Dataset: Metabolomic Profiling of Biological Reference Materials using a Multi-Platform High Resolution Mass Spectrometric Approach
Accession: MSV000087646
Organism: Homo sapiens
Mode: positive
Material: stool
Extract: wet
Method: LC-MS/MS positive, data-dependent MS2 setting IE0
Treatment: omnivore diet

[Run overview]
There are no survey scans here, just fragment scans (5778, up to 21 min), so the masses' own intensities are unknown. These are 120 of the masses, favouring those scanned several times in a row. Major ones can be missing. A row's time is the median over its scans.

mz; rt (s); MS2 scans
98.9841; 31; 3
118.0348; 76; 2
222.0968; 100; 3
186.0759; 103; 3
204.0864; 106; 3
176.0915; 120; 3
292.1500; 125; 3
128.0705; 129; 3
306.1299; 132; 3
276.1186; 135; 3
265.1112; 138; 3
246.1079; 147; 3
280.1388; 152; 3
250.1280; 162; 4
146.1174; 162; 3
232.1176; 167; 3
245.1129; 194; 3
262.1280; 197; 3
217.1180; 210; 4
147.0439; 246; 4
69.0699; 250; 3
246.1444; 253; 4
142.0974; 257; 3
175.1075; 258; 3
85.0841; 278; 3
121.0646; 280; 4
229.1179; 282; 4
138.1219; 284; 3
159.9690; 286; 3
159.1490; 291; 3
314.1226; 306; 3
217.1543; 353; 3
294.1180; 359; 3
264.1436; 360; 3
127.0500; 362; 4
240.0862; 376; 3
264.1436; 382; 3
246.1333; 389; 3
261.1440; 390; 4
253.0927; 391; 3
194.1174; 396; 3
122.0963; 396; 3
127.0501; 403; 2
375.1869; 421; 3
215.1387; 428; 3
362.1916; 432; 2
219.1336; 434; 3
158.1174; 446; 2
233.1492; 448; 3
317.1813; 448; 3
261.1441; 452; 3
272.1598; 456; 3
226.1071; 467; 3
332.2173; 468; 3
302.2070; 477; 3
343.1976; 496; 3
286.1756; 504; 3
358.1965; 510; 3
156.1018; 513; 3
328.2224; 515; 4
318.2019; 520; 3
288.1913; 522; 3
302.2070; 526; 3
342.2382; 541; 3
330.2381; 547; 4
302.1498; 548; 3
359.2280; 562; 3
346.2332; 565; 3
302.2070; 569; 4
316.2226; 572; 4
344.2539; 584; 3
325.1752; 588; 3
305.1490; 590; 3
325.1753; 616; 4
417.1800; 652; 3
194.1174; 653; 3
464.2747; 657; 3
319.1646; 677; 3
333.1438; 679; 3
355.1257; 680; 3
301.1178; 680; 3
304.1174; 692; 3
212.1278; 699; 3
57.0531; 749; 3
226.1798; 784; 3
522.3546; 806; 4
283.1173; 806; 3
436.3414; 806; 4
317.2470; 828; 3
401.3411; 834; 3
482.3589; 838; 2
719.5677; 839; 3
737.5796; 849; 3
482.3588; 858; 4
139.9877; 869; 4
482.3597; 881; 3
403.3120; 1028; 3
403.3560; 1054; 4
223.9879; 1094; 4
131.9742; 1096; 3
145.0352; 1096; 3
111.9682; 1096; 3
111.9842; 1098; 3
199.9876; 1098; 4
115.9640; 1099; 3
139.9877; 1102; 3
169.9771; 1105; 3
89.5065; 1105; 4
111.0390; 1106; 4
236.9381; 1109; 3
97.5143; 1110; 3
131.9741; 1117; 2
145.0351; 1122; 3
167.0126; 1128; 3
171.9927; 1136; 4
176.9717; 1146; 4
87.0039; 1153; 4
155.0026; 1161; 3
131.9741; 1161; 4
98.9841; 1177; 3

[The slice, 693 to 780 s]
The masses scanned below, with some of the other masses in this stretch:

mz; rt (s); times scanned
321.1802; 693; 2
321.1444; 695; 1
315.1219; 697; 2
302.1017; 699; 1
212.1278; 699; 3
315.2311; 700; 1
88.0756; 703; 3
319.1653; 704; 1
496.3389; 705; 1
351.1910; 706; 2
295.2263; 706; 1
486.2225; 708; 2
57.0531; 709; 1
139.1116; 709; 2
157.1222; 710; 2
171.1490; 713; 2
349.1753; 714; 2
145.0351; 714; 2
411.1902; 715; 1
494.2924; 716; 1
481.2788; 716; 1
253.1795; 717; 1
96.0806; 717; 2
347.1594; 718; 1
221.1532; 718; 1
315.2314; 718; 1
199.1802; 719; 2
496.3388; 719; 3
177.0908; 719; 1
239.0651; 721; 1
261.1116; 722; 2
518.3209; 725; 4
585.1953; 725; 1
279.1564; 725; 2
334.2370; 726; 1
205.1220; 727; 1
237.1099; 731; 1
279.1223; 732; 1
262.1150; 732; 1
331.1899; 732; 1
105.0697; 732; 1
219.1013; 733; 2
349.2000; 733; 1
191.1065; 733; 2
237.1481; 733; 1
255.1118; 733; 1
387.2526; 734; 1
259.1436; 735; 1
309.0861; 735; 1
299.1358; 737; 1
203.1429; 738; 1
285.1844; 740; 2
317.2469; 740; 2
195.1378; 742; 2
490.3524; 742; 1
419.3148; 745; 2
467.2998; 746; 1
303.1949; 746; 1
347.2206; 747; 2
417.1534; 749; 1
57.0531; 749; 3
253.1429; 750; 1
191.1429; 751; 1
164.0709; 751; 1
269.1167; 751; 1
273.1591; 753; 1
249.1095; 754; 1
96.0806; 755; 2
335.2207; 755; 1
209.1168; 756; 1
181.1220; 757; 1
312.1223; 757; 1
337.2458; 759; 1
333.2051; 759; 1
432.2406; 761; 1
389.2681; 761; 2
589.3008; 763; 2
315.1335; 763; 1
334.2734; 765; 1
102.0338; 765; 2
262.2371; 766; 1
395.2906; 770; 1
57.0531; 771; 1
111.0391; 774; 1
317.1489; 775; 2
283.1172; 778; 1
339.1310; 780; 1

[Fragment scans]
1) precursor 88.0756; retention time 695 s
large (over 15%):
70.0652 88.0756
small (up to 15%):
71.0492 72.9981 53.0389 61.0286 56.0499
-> Ion C4H10NO+, likely [M+H]+ of C4H9NO; structure open.
Ranked candidates for C4H9NO [M+H]+: 3-iminobutan-2-ol, CC(=N)C(C)O (0.10); 4-iminobutan-2-ol, CC(O)CC=N (0.08); 4-iminobutan-1-ol, N=CCCCO (0.05); something else (0.77)

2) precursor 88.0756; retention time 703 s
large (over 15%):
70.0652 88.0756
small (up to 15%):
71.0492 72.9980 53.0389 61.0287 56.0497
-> Ion C4H10NO+, likely [M+H]+ of C4H9NO; structure open.
Ranked candidates for C4H9NO [M+H]+: 3-iminobutan-2-ol, CC(=N)C(C)O (0.10); 4-iminobutan-2-ol, CC(O)CC=N (0.08); 4-iminobutan-1-ol, N=CCCCO (0.05); something else (0.77)

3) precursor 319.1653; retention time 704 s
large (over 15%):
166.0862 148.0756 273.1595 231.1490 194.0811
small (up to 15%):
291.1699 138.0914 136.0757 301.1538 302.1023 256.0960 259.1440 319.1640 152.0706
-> Ion C17H23N2O4+, likely [M+H]+ of C17H22N2O4; structure open.

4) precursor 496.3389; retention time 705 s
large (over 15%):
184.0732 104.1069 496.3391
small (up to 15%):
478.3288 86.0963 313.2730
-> lysophosphatidylcholine; LPC 16:0; C24H50NO7P; [M+H]+. The spectrum gives chain length, not branching or attachment site.

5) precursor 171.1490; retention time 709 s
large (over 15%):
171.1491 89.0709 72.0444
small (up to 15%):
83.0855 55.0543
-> Ion C9H19N2O+, likely [M+H]+ of C9H18N2O; structure open.
Ranked candidates for C9H18N2O [M+H]+: 3-Cyclohexyl-1,1-dimethylurea, CN(C)C(=O)NC1CCCCC1 (0.28); something else (0.72)

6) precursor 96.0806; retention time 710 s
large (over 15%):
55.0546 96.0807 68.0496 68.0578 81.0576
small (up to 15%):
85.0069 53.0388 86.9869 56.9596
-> Assigned product ions: 68.0496 C4H6N+, 55.0546 C4H7+. The ion is C6H10N+.

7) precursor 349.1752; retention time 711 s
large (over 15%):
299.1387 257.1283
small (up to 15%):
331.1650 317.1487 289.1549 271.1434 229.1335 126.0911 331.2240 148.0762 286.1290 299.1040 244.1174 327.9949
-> Ion C18H25N2O5+, likely [M+H]+ of C18H24N2O5; structure open.

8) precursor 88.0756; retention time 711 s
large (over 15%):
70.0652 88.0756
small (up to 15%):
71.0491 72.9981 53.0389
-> The ion is C4H10NO+. Possibly formed in the source.

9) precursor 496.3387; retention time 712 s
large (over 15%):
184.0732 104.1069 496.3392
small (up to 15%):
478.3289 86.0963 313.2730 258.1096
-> Fragment formulas: 478.3289 C24H49NO6P+, 184.0732 C5H15NO4P+, 104.1069 C5H14NO+, 86.0963 C5H12N+. Lipid: LPC 16:0 (C24H50NO7P, [M+H]+). Branching and the place of the chain on the backbone are not determined.

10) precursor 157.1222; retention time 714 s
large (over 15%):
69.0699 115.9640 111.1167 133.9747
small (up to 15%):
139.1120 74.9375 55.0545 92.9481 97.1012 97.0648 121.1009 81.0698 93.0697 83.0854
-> Fragments: 111.1167 C8H15+, 69.0699 C5H9+. Ion C9H17O2+, likely [M+H]+ of C9H16O2; structure open.
Ranked candidates for C9H16O2 [M+H]+: Delta-nonalactone, CCCCC1CCCC(=O)O1 (0.10); Hept-trans-2-en-1-yl acetate, CCCCC=CCOC(C)=O (0.07); hex-2-en-1-yl propanoate, CCCC=CCOC(=O)CC (0.04); Allyl hexanoate, C=CCOC(=O)CCCCC (0.03); something else (0.76)

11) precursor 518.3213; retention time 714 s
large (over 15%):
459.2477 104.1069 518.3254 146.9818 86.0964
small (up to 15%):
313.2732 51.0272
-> Assigned product ions: 459.2477 C21H41NaO7P+, 146.9818 C2H5NaO4P+, 104.1069 C5H14NO+, 86.0964 C5H12N+. Lipid LPC 16:0 (C24H50NO7P, [M+Na]+), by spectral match. Branching and the place of the chain on the backbone are not determined. Compound class: lysophosphatidylcholine.

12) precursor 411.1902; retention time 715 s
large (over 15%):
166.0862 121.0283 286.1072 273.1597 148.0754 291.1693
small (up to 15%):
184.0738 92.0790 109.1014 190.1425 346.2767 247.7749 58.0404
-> Ion C23H27N2O5+, likely [M+H]+ of C23H26N2O5; structure open. Likely class: Benzene and substituted derivatives.

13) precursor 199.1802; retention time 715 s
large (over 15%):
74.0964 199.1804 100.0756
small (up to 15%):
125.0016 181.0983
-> Fragment formulas: 100.0756 C5H10NO+, 74.0964 C4H12N+. Ion C11H23N2O+, likely [M+H]+ of C11H22N2O; structure open. Likely class: Organic carbonic acids and derivatives.
Ranked candidates for C11H22N2O [M+H]+: 3-cyclohexyl-1,1-diethylurea, CCN(CC)C(=O)NC1CCCCC1 (0.48); something else (0.52)

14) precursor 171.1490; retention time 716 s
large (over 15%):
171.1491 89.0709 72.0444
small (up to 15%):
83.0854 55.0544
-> Ion C9H19N2O+, likely [M+H]+ of C9H18N2O; structure open.
Ranked candidates for C9H18N2O [M+H]+: 3-Cyclohexyl-1,1-dimethylurea, CN(C)C(=O)NC1CCCCC1 (0.28); something else (0.72)

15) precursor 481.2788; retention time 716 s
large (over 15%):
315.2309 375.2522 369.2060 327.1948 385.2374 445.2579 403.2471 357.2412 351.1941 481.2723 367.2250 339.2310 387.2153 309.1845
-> Mass differences fit 2 H2O to 445.2579. Ion C26H41O8+, likely [M+H]+ of C26H40O8; structure open.

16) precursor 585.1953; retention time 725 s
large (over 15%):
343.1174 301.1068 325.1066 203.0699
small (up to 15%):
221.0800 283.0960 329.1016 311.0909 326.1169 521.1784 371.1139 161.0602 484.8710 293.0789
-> Fragment formulas: 343.1174 C19H19O6+, 325.1066 C19H17O5+, 301.1068 C17H17O5+, 283.0960 C17H15O4+, 221.0800 C12H13O4+, 203.0699 C12H11O3+. Tentative composition C30H33O12+.

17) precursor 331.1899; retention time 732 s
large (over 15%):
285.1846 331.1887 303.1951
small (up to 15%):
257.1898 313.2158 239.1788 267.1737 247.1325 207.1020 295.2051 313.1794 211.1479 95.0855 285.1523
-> The ion is C20H27O4+.

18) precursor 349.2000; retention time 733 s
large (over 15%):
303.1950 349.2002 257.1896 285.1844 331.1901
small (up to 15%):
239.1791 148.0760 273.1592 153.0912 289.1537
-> Ion C20H29O5+, likely [M+H]+ of C20H28O5; structure open.
Ranked candidates for C20H28O5 [M+H]+: Gibberellin A53, C=C1CC23CC1(O)CCC2C1(C)CCCC(C)(C(=O)O)C1C3C(=O)O (0.14); C=C1C(=O)OC23CCC4C(C)(C(=O)O)CCCC4(C)C2CCC1(O)C3 (0.09); something else (0.77)

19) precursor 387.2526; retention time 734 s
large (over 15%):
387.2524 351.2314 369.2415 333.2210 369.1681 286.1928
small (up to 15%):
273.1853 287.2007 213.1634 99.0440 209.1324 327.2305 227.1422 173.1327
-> The ion is C24H35O4+. Likely class: Steroids and steroid derivatives.

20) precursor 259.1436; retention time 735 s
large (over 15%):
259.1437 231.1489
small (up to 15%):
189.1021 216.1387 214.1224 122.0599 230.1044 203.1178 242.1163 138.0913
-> Fragment formulas: 231.1489 C14H19N2O+, 216.1387 C14H18NO+, 214.1224 C14H16NO+, 189.1021 C11H13N2O+, 122.0599 C7H8NO+. Tentative composition C15H19N2O2+.

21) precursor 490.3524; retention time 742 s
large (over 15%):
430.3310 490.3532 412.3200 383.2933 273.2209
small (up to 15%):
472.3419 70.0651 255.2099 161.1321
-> Fragment formulas: 472.3419 C29H46NO4+, 430.3310 C27H44NO3+, 412.3200 C27H42NO2+, 383.2933 C26H39O2+, 273.2209 C19H29O+, 70.0651 C4H8N+. The ion is C29H48NO5+. Likely class: Steroids and steroid derivatives.

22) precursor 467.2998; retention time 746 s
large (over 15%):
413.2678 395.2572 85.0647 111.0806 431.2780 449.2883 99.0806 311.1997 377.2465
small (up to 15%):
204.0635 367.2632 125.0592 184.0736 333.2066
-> Fragment formulas: 413.2678 C26H37O4+, 395.2572 C26H35O3+, 111.0806 C7H11O+, 85.0647 C5H9O+. The ion is C26H43O7+.

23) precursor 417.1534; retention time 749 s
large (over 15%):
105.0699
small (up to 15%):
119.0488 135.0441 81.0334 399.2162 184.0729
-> Formula only (level 4): C22H24O8, [M+H]+.

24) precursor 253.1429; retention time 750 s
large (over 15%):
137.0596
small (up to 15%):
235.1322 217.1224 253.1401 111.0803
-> Ion C14H21O4+, likely [M+H]+ of C14H20O4; structure open.
Ranked candidates for C14H20O4 [M+H]+: 7-(3-hydroxy-5-methoxyphenyl)heptanoic acid, COc1cc(O)cc(CCCCCCC(=O)O)c1 (0.08); COc1cc(CCCCCCC(=O)O)ccc1O (in silico) (0.03); something else (0.89)

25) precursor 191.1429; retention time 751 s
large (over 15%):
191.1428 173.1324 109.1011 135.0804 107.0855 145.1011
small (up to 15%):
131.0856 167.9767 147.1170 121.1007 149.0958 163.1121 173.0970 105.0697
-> The ion is C13H19O+.

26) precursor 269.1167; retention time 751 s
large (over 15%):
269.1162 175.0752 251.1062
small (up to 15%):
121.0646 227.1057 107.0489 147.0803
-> Fragment formulas: 251.1062 C17H15O2+, 175.0752 C11H11O2+. The ion is C17H17O3+.

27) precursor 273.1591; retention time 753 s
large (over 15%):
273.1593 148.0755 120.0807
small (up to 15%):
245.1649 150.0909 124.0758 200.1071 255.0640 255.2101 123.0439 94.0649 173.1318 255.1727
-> Formula only (level 4): C16H20N2O2, [M+H]+.

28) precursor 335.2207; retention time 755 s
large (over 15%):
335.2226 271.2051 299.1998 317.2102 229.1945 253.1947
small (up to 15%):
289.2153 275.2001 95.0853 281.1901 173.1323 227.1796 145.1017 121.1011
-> Assigned product ions: 317.2102 C20H29O3+, 299.1998 C20H27O2+, 271.2051 C19H27O+. Ion C20H31O4+, likely [M+H]+ of C20H30O4; structure open.
Ranked candidates for C20H30O4 [M+H]+: C=CC1(C)CC(O)C2(CCC3C(C)(C(=O)O)CCCC3(C)C2=O)C1 (0.16); something else (0.84)

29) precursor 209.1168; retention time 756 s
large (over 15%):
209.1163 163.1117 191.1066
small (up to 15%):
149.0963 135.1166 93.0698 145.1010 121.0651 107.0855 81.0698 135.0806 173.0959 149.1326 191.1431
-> Assigned ions: 191.1066 C12H15O2+, 163.1117 C11H15O+. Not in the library, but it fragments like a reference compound (CC(C(=O)O)=C1CCC2(C)CCC(=O)C(C)C2C1=O) offset by -56.0262 = -C3H4O. 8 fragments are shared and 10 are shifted. Likely C12H16O3, observed as [M+H]+. The link is tentative.

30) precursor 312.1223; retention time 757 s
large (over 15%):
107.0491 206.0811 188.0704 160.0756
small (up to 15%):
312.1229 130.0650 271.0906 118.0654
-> The ion is C18H18NO4+. Likely class: Indoles and derivatives.

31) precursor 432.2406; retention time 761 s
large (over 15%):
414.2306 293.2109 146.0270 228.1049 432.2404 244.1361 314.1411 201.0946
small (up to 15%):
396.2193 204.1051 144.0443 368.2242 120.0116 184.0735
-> Ion C21H38NO6S+, likely [M+H]+ of C21H37NO6S; structure open.
Ranked candidates for C21H37NO6S [M+H]+: CCCCCC(O)C(C=CC(=O)CCCCCCCC(=O)O)SCC(N)C(=O)O (in silico) (0.13); CCCCCC1OC1C(CC(=O)CCCCCCCC(=O)O)SCC(N)C(=O)O (in silico) (0.07); something else (0.80)

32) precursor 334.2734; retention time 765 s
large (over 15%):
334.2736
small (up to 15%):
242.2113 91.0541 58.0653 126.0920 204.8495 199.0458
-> Ion C21H36NO2+, likely [M]+ of C21H36NO2; structure open. Likely class: Benzene and substituted derivatives.
Ranked candidates for C21H36NO2 [M]+: C[N+](C)(CCCCCCCCCCCC(=O)O)Cc1ccccc1 (in silico) (0.20); something else (0.80)

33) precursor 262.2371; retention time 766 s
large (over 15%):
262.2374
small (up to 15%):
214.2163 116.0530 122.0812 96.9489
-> Tentative composition C14H32NO3+.

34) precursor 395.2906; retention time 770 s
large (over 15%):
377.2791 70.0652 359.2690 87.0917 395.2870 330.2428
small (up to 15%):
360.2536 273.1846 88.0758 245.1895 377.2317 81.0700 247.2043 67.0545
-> Ion C22H39N2O4+, likely [M+H]+ of C22H38N2O4; structure open.

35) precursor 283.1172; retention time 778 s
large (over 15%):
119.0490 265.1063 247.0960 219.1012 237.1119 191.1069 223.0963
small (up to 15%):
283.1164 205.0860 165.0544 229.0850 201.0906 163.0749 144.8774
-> Ion C14H19O6+, likely [M+H]+ of C14H18O6; structure open. Likely class: Benzene and substituted derivatives.

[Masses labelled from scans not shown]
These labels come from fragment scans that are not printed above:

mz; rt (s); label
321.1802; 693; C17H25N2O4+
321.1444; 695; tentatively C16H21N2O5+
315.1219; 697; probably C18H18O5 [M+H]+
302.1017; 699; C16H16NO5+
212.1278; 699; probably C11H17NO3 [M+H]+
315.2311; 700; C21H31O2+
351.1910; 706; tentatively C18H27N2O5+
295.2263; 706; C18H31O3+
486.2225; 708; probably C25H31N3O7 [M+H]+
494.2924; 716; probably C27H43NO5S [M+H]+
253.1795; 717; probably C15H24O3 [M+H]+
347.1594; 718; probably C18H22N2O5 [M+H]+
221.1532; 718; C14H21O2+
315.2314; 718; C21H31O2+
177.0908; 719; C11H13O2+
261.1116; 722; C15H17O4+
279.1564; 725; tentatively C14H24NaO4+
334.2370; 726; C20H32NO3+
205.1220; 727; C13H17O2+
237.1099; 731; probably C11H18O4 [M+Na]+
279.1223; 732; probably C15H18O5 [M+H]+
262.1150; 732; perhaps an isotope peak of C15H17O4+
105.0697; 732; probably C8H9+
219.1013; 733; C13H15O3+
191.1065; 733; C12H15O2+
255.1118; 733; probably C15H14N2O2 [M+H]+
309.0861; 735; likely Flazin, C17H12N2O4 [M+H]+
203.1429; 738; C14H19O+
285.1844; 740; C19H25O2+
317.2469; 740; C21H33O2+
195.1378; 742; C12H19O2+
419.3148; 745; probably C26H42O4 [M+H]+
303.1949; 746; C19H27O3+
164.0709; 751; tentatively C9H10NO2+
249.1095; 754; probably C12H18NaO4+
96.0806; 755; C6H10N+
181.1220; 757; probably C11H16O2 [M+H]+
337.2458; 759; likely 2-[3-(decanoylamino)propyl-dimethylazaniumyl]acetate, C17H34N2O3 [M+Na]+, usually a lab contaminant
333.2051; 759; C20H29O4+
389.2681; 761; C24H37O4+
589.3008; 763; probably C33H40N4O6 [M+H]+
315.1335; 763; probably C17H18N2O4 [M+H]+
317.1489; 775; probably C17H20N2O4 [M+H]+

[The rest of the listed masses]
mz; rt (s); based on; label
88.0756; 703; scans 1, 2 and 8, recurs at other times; probably C4H9NO [M+H]+ (perhaps background, or a peak's tail)
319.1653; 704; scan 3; probably C17H22N2O4 [M+H]+
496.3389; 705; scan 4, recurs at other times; LPC 16:0, C24H50NO7P [M+H]+ (perhaps background, or a peak's tail)
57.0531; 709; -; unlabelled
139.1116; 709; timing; probably [M+H-H2O]+ of the molecule that gives 157.1222 (C9H16O2)
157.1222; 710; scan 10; probably C9H16O2 [M+H]+
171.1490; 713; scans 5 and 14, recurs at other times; probably C9H18N2O [M+H]+ (perhaps background, or a peak's tail)
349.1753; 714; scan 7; probably C18H24N2O5 [M+H]+
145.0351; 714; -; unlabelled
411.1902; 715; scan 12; probably C23H26N2O5 [M+H]+
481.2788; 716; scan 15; probably C26H40O8 [M+H]+
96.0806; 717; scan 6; C6H10N+
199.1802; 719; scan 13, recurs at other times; probably C11H22N2O [M+H]+ (perhaps background, or a peak's tail)
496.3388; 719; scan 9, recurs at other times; LPC 16:0, C24H50NO7P [M+H]+ (perhaps background, or a peak's tail)
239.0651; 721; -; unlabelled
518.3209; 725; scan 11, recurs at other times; putatively LPC 16:0, C24H50NO7P [M+Na]+ (perhaps background, or a peak's tail)
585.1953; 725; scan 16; tentatively C30H33O12+
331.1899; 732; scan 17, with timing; probably [M+H-H2O]+ of the molecule that gives 349.2000 (C20H28O5)
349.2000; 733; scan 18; probably C20H28O5 [M+H]+
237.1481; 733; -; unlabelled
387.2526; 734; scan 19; C24H35O4+
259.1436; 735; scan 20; tentatively C15H19N2O2+
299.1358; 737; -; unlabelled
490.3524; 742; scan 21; C29H48NO5+
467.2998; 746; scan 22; C26H43O7+
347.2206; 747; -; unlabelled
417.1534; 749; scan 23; probably C22H24O8 [M+H]+
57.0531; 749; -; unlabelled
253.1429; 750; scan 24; probably C14H20O4 [M+H]+
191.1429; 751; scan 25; C13H19O+
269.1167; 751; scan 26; C17H17O3+
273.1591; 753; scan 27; probably C16H20N2O2 [M+H]+
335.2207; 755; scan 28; probably C20H30O4 [M+H]+
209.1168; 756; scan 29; probably C12H16O3 [M+H]+
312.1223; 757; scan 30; C18H18NO4+
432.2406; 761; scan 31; probably C21H37NO6S [M+H]+
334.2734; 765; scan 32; probably C21H36NO2 [M]+
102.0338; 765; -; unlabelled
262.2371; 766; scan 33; tentatively C14H32NO3+
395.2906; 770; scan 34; probably C22H38N2O4 [M+H]+
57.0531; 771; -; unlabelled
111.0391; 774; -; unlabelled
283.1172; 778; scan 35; probably C14H18O6 [M+H]+
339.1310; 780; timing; probably [M+Na]+ of the molecule that gives 317.1489 (C17H20N2O4)

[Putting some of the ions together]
- At 710 s, 2 masses probably come from one molecule, C9H16O2: 157.1222 [M+H]+ and 139.1116 [M+H-H2O]+.
- At 733 s, 2 masses probably come from one molecule, C20H28O5: 349.2000 [M+H]+ and 331.1899 [M+H-H2O]+.
- At 775 s, 2 masses probably come from one molecule, C17H20N2O4: 317.1489 [M+H]+ and 339.1310 [M+Na]+.